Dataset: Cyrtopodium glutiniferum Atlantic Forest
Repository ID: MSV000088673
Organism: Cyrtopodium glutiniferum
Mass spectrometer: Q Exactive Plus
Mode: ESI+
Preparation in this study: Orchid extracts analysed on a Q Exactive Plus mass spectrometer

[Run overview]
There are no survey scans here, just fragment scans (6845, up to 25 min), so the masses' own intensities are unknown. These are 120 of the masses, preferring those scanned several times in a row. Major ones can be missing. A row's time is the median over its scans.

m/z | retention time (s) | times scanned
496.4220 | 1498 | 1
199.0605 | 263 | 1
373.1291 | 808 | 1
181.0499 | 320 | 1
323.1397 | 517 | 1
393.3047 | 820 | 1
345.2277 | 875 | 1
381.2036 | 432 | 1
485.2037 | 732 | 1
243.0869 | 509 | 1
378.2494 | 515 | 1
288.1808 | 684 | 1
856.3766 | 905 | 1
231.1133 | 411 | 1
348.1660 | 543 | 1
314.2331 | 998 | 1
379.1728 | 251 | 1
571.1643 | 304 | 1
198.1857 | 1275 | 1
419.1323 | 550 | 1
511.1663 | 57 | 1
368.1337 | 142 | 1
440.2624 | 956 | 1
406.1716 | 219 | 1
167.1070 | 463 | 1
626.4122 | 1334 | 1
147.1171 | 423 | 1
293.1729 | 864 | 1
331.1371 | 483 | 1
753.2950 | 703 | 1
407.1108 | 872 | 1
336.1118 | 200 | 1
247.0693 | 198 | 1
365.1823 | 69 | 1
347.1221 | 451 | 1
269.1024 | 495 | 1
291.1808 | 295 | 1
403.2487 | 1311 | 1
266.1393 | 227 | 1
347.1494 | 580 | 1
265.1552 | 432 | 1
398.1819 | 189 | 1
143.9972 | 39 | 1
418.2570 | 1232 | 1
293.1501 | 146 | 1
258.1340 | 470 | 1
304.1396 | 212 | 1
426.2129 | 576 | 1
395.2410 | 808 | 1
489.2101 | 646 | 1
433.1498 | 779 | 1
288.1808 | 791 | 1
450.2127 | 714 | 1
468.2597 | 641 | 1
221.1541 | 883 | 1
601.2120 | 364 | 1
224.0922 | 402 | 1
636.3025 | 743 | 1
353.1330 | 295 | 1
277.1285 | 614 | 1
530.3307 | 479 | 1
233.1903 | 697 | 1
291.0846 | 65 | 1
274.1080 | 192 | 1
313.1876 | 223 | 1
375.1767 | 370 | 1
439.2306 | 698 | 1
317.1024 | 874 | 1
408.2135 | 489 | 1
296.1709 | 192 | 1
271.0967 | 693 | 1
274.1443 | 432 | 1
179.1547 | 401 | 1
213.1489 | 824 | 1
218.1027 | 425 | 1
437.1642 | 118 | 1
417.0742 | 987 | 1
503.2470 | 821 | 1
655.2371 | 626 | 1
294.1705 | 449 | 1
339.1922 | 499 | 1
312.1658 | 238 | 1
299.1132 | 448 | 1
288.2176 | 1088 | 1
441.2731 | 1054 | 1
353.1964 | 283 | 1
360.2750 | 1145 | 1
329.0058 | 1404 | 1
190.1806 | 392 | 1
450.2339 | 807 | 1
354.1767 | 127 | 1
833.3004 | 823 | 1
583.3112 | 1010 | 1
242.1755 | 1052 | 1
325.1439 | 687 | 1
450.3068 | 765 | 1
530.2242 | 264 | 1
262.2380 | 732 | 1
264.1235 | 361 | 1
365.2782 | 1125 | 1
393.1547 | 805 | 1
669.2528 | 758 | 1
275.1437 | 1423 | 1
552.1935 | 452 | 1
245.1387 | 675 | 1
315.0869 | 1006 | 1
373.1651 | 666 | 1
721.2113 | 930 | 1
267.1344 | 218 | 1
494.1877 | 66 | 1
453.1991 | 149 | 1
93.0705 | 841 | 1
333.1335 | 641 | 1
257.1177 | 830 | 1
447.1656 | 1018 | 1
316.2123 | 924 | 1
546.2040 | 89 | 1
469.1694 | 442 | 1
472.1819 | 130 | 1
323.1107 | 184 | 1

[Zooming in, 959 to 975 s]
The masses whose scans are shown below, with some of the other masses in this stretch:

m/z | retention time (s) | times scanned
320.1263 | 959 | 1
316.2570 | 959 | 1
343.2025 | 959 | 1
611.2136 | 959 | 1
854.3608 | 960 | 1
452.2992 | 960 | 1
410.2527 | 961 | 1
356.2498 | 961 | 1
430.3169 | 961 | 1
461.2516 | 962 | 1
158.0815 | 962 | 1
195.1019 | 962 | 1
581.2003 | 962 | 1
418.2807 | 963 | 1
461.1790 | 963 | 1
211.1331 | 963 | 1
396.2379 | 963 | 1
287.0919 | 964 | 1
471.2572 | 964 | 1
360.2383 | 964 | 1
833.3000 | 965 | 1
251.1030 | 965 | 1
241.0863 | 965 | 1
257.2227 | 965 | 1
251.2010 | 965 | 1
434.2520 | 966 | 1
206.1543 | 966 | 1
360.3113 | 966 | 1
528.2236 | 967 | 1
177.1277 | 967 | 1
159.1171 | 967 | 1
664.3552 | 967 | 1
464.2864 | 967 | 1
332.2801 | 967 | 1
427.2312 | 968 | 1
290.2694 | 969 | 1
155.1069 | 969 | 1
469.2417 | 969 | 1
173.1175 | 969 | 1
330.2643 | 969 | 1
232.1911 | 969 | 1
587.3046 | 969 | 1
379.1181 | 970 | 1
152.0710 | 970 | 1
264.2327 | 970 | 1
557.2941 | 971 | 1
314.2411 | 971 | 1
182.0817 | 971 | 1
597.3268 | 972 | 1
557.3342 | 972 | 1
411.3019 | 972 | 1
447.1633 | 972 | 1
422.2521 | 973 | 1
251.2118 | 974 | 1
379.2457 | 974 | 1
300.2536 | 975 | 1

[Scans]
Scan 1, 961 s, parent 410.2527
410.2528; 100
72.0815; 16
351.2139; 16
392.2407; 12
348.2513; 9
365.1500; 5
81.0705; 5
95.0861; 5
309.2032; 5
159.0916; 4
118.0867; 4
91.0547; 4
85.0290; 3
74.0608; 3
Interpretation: Ion formula probably C20H37NNaO6+. This scan alone may not settle the call.

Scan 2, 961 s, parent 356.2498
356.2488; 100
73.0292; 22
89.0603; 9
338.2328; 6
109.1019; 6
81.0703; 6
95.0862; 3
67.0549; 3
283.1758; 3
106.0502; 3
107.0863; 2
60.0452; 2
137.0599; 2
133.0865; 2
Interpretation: Low-mass fragments fit 133.0865 C6H13O3+, 109.1019 C8H13+, 107.0863 C8H11+, 106.0502 C3H8NO3+, 95.0862 C7H11+, 89.0603 C4H9O2+, 81.0703 C6H9+, 73.0292 C3H5O2+, 67.0549 C5H7+. Often a marker: 89.0603 (polyethylene glycol unit); isomers are possible.

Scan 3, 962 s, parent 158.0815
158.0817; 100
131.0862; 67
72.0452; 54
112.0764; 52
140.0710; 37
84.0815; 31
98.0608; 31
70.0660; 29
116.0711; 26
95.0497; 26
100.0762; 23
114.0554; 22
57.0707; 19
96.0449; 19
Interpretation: Likely formula C7H11NO3 ([M+H]+, ion C7H12NO3+).
Annotated peaks: 158.0817: precursor; 140.0710: C7H10NO2+ loss of H2O; 116.0711: C5H10NO2+ loss of C2H2O; 114.0554: C5H8NO2+ loss of C2H4O; 112.0764: C6H10NO+ loss of CH2O2; 100.0762: C5H10NO+ loss of C2H2O2; 98.0608: C5H8NO+ loss of C2H4O2; 96.0449: C5H6NO+ loss of C2H6O2; 95.0497: C6H7O+ loss of CH5NO2; 84.0815: C5H10N+ loss of C2H2O3; 72.0452: C3H6NO+ loss of C4H6O2; 70.0660: C4H8N+ loss of C3H4O3; 57.0707: C4H9+

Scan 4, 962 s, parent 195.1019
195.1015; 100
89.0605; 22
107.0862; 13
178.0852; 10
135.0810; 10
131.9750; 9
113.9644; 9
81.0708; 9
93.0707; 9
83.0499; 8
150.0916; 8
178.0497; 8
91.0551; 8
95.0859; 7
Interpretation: Likely formula C11H14O3 ([M+H]+, ion C11H15O3+).
Annotated peaks: 195.1015: precursor; 135.0810: C9H11O+ loss of C2H4O2; 107.0862: C8H11+ loss of C3H4O3; 95.0859: C7H11+; 93.0707: C7H9+; 91.0551: C7H7+; 83.0499: C5H7O+; 81.0708: C6H9+

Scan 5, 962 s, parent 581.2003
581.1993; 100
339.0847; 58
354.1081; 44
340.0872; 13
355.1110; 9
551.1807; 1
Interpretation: Likely formula C29H34O11 ([M+Na]+, ion C29H34NaO11+).

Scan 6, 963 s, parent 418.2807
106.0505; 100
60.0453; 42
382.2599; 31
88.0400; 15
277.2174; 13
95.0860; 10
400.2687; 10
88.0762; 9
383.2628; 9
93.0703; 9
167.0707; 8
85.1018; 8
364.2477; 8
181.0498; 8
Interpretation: Likely formula C21H39NO7 ([M+H]+, ion C21H40NO7+). Class: Carboxylic acids and derivatives.
Annotated peaks: 382.2599: C21H36NO5+ loss of 2 H2O; 277.2174: C18H29O2+; 181.0498: C9H9O4+; 167.0707: C9H11O3+; 106.0505: C3H8NO3+; 95.0860: C7H11+; 93.0703: C7H9+; 88.0762: C4H10NO+; 88.0400: C3H6NO2+; 85.1018: C6H13+; 60.0453: C2H6NO+

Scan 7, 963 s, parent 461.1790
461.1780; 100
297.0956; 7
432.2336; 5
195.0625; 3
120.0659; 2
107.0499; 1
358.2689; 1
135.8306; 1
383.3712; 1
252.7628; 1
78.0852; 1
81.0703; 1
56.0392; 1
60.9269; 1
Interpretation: Ion formula probably C22H30NaO9+. This scan alone may not settle the call.

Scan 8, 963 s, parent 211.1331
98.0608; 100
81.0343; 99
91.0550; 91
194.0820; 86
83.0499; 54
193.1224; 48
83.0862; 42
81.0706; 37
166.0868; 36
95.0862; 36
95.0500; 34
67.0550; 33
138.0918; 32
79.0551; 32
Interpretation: Precursor loses H2O to 193.1224. Low-mass fragments fit 138.0918 C8H12NO+, 95.0862 C7H11+, 95.0500 C6H7O+, 91.0550 C7H7+, 83.0862 C6H11+, 83.0499 C5H7O+, 81.0706 C6H9+, 81.0343 C5H5O+, 79.0551 C6H7+, 67.0550 C5H7+. Often a marker: 91.0550 (benzyl or tropylium); isomers are possible.

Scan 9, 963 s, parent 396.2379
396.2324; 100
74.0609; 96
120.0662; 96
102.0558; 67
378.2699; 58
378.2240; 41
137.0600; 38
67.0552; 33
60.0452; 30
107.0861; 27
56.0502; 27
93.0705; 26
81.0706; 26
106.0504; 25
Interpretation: Ranked ion formulas (unconfirmed): C21H34NO6+, score 0.82. Under C21H34NO6+: peaks explained: 137.0600 C8H9O2+, 120.0662 C4H10NO3+, 107.0861 C8H11+, 106.0504 C3H8NO3+, 102.0558 C4H8NO2+, 93.0705 C7H9+, 81.0706 C6H9+, 74.0609 C3H8NO+, 67.0552 C5H7+, 60.0452 C2H6NO+, 56.0502 C3H6N+. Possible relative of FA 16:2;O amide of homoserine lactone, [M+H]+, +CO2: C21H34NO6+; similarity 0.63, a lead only.

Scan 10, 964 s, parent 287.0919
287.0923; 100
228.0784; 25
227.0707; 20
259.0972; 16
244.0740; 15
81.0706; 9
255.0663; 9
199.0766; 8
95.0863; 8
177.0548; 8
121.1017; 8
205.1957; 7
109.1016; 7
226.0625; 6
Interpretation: Likely formula C16H14O5 ([M+H]+, ion C16H15O5+).
Annotated peaks: 287.0923: precursor; 259.0972: C15H15O4+ loss of CO; 255.0663: C15H11O4+ loss of CH4O; 244.0740: C14H12O4+•; 228.0784: C14H12O3+•; 227.0707: C14H11O3+ loss of C2H4O2; 199.0766: C13H11O2+ loss of C3H4O3; 177.0548: C10H9O3+; 81.0706: C6H9+

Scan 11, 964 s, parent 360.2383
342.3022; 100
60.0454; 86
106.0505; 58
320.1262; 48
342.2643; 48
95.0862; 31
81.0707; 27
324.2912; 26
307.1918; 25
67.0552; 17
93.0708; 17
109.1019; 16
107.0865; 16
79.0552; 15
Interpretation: Likely formula C18H33NO6 ([M+H]+, ion C18H34NO6+).
Annotated peaks: 307.1918: C18H27O4+ loss of 2 H2O + NH3; 109.1019: C8H13+; 107.0865: C8H11+; 106.0505: C3H8NO3+; 95.0862: C7H11+; 93.0708: C7H9+; 81.0707: C6H9+; 79.0552: C6H7+; 67.0552: C5H7+; 60.0454: C2H6NO+

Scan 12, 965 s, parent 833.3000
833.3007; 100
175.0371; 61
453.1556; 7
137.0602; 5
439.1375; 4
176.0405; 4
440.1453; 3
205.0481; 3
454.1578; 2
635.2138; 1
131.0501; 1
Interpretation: Likely formula C42H50O16 ([M+Na]+, ion C42H50NaO16+).
Annotated peaks: 833.3007: precursor; 439.1375: C22H24NaO8+; 205.0481: C9H10NaO4+; 175.0371: C8H8NaO3+; 137.0602: C8H9O2+
Structure candidates for C42H50O16 [M+Na]+, most likely first: COc1cc(C(O)C(CO)Oc2c(OC)cc(C3OCC4C(c5cc(OC)c(OC(CO)C(O)c6ccc(O)c(OC)c6)c(OC)c5)OCC34)cc2OC)ccc1O: 0.22; COc1cc(C(O)C(CO)Oc2ccc(C(O)C(CO)Oc3c(OC)cc(C4OCC5C(c6cc(OC)c(O)c(OC)c6)OCC45)cc3OC)cc2OC)ccc1O: 0.06; COc1cc(C(O)C(CO)Oc2c(OC)cc(C(O)C(CO)Oc3c(OC)cc(C4Oc5c(OC)cc(C=CCO)cc5C4CO)cc3OC)cc2OC)ccc1O: 0.05; COc1cc(C(O)C(CO)Oc2c(OC)cc(C3OCC4C(c5cc(OC)c(OC(CO)C(O)c6cccc(O)c6OC)c(OC)c5)OCC34)cc2OC)ccc1O: 0.04; not listed: 0.63

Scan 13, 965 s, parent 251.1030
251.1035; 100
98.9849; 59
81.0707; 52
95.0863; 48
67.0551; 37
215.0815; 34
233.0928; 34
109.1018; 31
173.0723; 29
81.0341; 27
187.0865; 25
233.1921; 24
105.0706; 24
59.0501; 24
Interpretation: Ion formula C12H15N2O4+; adduct and structure open. This ion alone may not settle the call.
Annotated peaks: 251.1035: precursor; 233.0928: C12H13N2O3+ loss of H2O; 173.0723: C10H9N2O+ loss of C2H6O3; 109.1018: C8H13+; 105.0706: C8H9+; 95.0863: C7H11+; 81.0707: C6H9+; 81.0341: C5H5O+; 67.0551: C5H7+; 59.0501: C3H7O+

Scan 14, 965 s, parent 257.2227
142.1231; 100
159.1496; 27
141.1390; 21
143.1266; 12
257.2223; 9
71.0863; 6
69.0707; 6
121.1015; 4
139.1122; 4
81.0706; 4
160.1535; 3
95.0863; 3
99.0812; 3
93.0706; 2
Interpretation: Likely formula C14H28N2O2 ([M+H]+, ion C14H29N2O2+).
Annotated peaks: 257.2223: precursor; 159.1496: C8H19N2O+ loss of C6H10O; 142.1231: C8H16NO+; 141.1390: C8H17N2+; 139.1122: C9H15O+; 121.1015: C9H13+; 71.0863: C5H11+; 69.0707: C5H9+
Structure candidates for C14H28N2O2 [M+H]+, most likely first: N-[2-(hexanoylamino)ethyl]hexanamide, CCCCCC(=O)NCCNC(=O)CCCCC: 0.41; not listed: 0.59

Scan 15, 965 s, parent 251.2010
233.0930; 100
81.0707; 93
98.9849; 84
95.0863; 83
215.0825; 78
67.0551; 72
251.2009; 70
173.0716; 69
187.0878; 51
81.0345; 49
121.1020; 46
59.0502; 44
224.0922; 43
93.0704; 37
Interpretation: Ion formula C16H27O2+; adduct and structure open.
Annotated peaks: 251.2009: precursor; 121.1020: C9H13+; 95.0863: C7H11+; 93.0704: C7H9+; 81.0707: C6H9+; 81.0345: C5H5O+; 67.0551: C5H7+; 59.0502: C3H7O+

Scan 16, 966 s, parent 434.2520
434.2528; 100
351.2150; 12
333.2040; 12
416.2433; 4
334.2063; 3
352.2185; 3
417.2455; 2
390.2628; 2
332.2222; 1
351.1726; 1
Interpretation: Likely formula C22H37NO6 ([M+Na]+, ion C22H37NNaO6+).

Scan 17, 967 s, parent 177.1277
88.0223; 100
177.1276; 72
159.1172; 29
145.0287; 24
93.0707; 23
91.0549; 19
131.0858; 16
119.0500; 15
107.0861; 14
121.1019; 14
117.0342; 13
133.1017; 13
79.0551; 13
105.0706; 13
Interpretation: Ion formula C12H17O+; adduct and structure open.
Annotated peaks: 177.1276: precursor; 159.1172: C12H15+ loss of H2O; 133.1017: C10H13+ loss of C2H4O; 131.0858: C10H11+ loss of C2H6O; 121.1019: C9H13+ loss of C3H4O; 119.0500: C8H7O+ loss of C4H10; 107.0861: C8H11+ loss of C4H6O; 105.0706: C8H9+ loss of C4H8O; 93.0707: C7H9+ loss of C5H8O; 91.0549: C7H7+ loss of C5H10O; 79.0551: C6H7+ loss of C6H10O

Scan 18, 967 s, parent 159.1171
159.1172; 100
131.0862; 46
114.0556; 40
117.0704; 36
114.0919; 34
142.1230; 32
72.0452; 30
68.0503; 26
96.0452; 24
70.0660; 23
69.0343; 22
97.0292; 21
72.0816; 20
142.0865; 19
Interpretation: Precursor loses C2H4 to 131.0862, C3H6 to 117.0704. Low-mass fragments fit 131.0862 C10H11+, 117.0704 C9H9+.

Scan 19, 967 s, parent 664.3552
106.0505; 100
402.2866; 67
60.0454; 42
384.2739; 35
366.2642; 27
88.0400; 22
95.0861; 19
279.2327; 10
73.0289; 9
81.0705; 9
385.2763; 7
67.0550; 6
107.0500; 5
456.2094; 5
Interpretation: Low-mass fragments fit 107.0500 C7H7O+, 106.0505 C3H8NO3+, 95.0861 C7H11+, 88.0400 C3H6NO2+, 81.0705 C6H9+, 73.0289 C3H5O2+, 67.0550 C5H7+.

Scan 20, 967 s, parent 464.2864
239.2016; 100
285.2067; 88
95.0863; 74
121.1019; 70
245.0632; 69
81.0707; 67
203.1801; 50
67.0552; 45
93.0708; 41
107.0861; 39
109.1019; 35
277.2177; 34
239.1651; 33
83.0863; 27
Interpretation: Likely formula C22H38O9 ([M+NH4]+, ion C22H42NO9+). This ion alone may not settle the call.
Annotated peaks: 285.2067: C16H29O4+; 239.2016: C15H27O2+; 239.1651: C14H23O3+; 203.1801: C15H23+; 121.1019: C9H13+; 109.1019: C8H13+; 107.0861: C8H11+; 95.0863: C7H11+; 93.0708: C7H9+; 83.0863: C6H11+; 81.0707: C6H9+; 67.0552: C5H7+

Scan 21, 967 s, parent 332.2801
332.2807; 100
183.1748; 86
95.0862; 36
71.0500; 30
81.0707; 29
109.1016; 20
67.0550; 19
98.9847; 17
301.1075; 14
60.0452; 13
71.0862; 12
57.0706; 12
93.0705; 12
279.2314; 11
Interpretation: Ion formula probably C18H38NO4+.
Annotated peaks: 332.2807: precursor; 183.1748: C12H23O+; 109.1016: C8H13+; 95.0862: C7H11+; 93.0705: C7H9+; 81.0707: C6H9+; 71.0862: C5H11+; 71.0500: C4H7O+; 67.0550: C5H7+; 57.0706: C4H9+

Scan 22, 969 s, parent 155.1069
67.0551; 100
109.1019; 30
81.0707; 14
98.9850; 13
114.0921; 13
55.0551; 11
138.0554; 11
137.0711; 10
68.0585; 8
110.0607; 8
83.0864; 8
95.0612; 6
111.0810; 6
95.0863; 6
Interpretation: Likely formula C9H14O2 ([M+H]+, ion C9H15O2+).
Annotated peaks: 111.0810: C7H11O+ loss of C2H4O; 109.1019: C8H13+ loss of CH2O2; 95.0863: C7H11+ loss of C2H4O2; 83.0864: C6H11+ loss of C3H4O2; 81.0707: C6H9+ loss of C3H6O2; 67.0551: C5H7+ loss of C4H8O2; 55.0551: C4H7+

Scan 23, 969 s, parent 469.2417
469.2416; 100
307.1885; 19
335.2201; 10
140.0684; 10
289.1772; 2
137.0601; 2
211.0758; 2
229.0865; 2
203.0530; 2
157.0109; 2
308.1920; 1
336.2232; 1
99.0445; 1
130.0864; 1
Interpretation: Appears at about the same time as scan 20, and together they fit one molecule, C22H38O9, as [M+NH4]+ there and [M+Na]+ here. So this ion is probably C22H38NaO9+.

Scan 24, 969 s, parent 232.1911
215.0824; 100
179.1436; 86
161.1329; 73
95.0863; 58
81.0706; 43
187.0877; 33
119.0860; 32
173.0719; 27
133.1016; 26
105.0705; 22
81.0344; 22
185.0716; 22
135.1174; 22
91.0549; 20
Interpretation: Ion formula probably C12H26NO3+.
Annotated peaks: 179.1436: C12H19O+ loss of 2 H2O + NH3; 161.1329: C12H17+; 135.1174: C10H15+; 133.1016: C10H13+; 119.0860: C9H11+; 105.0705: C8H9+; 95.0863: C7H11+; 91.0549: C7H7+; 81.0706: C6H9+; 81.0344: C5H5O+

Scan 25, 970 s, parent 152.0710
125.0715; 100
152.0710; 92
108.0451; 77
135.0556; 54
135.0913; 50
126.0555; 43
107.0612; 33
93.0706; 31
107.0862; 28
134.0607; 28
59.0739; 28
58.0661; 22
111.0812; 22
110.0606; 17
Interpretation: Ion formula C8H10NO2+; adduct and structure open.

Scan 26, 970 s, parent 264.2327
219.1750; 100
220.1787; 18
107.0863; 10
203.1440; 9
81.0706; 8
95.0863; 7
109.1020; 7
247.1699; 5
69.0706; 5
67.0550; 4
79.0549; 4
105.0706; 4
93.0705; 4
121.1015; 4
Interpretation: Ion formula probably C17H30NO+. The call may need more than this one scan.
Annotated peaks: 219.1750: C15H23O+ loss of C2H7N; 109.1020: C8H13+; 107.0863: C8H11+; 95.0863: C7H11+; 81.0706: C6H9+; 79.0549: C6H7+; 69.0706: C5H9+; 67.0550: C5H7+

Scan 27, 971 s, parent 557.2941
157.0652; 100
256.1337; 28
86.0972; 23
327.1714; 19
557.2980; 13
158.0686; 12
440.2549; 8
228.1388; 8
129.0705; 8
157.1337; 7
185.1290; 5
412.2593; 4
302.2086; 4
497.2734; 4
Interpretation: Low-mass fragments fit 157.0652 C11H9O+, 129.0705 C10H9+, 86.0972 C5H12N+. Often a marker: 86.0972 (leucine or isoleucine immonium); isomers are possible.

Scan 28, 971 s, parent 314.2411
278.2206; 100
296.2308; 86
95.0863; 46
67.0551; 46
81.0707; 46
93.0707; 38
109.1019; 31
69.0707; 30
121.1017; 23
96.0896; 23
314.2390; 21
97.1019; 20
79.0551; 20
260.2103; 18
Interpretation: Likely formula C18H32O4 ([M+H]+, ion C18H33O4+). The selected precursor is its M+1 isotope peak.

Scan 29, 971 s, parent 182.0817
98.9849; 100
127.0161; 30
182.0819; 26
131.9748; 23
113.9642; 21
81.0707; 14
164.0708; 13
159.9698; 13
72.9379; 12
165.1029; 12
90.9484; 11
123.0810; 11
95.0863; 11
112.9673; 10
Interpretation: Ion formula probably C9H12NO3+. The call may need more than this one scan. Some main peaks are unassigned, so the spectrum may be mixed.

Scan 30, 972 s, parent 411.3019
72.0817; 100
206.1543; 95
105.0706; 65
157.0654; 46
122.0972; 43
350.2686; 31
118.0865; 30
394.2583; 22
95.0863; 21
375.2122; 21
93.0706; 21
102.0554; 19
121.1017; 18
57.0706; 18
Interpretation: Ion formula probably C26H39N2O2+.
Annotated peaks: 206.1543: C13H20NO+; 157.0654: C11H9O+; 122.0972: C8H12N+; 121.1017: C9H13+; 118.0865: C5H12NO2+; 105.0706: C8H9+; 102.0554: C4H8NO2+; 95.0863: C7H11+; 93.0706: C7H9+; 72.0817: C4H10N+; 57.0706: C4H9+

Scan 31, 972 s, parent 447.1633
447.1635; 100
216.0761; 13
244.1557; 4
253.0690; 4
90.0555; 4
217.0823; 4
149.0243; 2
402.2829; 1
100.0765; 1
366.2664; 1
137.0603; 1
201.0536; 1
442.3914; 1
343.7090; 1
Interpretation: Ion formula probably C21H28NaO9+.
Annotated peaks: 447.1635: precursor; 253.0690: C10H14NaO6+; 216.0761: C11H13NaO3+•; 201.0536: C10H10NaO3+; 149.0243: C8H5O3+; 137.0603: C8H9O2+

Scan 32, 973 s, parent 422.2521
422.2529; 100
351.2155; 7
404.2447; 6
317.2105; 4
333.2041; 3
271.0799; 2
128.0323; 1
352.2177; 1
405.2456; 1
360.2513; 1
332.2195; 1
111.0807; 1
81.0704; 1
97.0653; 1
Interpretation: Likely formula C21H37NO6 ([M+Na]+, ion C21H37NNaO6+).

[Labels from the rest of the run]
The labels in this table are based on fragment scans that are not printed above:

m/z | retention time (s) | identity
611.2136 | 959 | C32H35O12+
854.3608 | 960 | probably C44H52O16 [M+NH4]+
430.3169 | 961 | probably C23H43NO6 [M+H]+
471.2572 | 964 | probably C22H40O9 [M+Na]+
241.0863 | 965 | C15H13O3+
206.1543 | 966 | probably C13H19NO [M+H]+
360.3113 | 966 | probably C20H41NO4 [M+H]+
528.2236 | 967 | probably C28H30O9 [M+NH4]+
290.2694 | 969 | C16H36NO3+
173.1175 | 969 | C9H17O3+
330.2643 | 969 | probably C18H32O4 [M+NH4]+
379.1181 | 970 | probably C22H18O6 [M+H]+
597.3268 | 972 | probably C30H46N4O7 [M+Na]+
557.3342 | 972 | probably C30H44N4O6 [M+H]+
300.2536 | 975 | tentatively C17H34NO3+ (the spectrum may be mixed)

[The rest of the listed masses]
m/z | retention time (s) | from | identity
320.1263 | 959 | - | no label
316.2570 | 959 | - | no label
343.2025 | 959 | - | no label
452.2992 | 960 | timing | probably [M+Na]+ of the molecule that gives 430.3169 (C23H43NO6)
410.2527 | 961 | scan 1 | tentatively C20H37NNaO6+
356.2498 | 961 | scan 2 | no label
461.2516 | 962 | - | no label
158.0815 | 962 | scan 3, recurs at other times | probably C7H11NO3 [M+H]+ (perhaps background, or a peak's tail)
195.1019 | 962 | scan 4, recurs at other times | probably C11H14O3 [M+H]+ (perhaps background, or a peak's tail)
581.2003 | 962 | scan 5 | probably C29H34O11 [M+Na]+
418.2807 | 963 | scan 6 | probably C21H39NO7 [M+H]+
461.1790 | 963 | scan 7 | tentatively C22H30NaO9+
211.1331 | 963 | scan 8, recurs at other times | no label (perhaps background, or a peak's tail)
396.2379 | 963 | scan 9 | no label
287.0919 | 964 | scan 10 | probably C16H14O5 [M+H]+
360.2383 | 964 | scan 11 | probably C18H33NO6 [M+H]+
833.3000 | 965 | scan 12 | probably C42H50O16 [M+Na]+
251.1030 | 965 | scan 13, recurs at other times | probably C12H15N2O4+ (perhaps background, or a peak's tail)
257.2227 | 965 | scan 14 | probably C14H28N2O2 [M+H]+
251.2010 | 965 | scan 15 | C16H27O2+
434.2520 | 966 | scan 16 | probably C22H37NO6 [M+Na]+
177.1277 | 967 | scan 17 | C12H17O+
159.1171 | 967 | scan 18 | no label
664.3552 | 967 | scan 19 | no label
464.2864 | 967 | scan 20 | probably C22H38O9 [M+NH4]+
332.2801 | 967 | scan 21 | tentatively C18H38NO4+
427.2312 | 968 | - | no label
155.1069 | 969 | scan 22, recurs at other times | probably C9H14O2 [M+H]+ (perhaps background, or a peak's tail)
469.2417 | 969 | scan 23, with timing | probably [M+Na]+ of the molecule that gives 464.2864 (C22H38O9)
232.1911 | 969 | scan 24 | tentatively C12H26NO3+
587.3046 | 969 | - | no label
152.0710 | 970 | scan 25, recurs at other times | probably C8H10NO2+ (perhaps background, or a peak's tail)
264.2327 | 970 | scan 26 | tentatively C17H30NO+
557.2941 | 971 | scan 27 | no label
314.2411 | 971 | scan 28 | perhaps an isotope peak of C18H33O4+
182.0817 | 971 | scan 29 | tentatively C9H12NO3+ (the spectrum may be mixed)
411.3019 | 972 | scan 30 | tentatively C26H39N2O2+
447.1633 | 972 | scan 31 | tentatively C21H28NaO9+
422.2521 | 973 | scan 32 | probably C21H37NO6 [M+Na]+
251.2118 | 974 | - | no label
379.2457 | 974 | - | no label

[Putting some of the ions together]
- At 961 s, 2 masses probably come from one molecule, C23H43NO6: 430.3169 [M+H]+ and 452.2992 [M+Na]+.
- At 967 s, 2 masses probably come from one molecule, C22H38O9: 464.2864 [M+NH4]+ and 469.2417 [M+Na]+.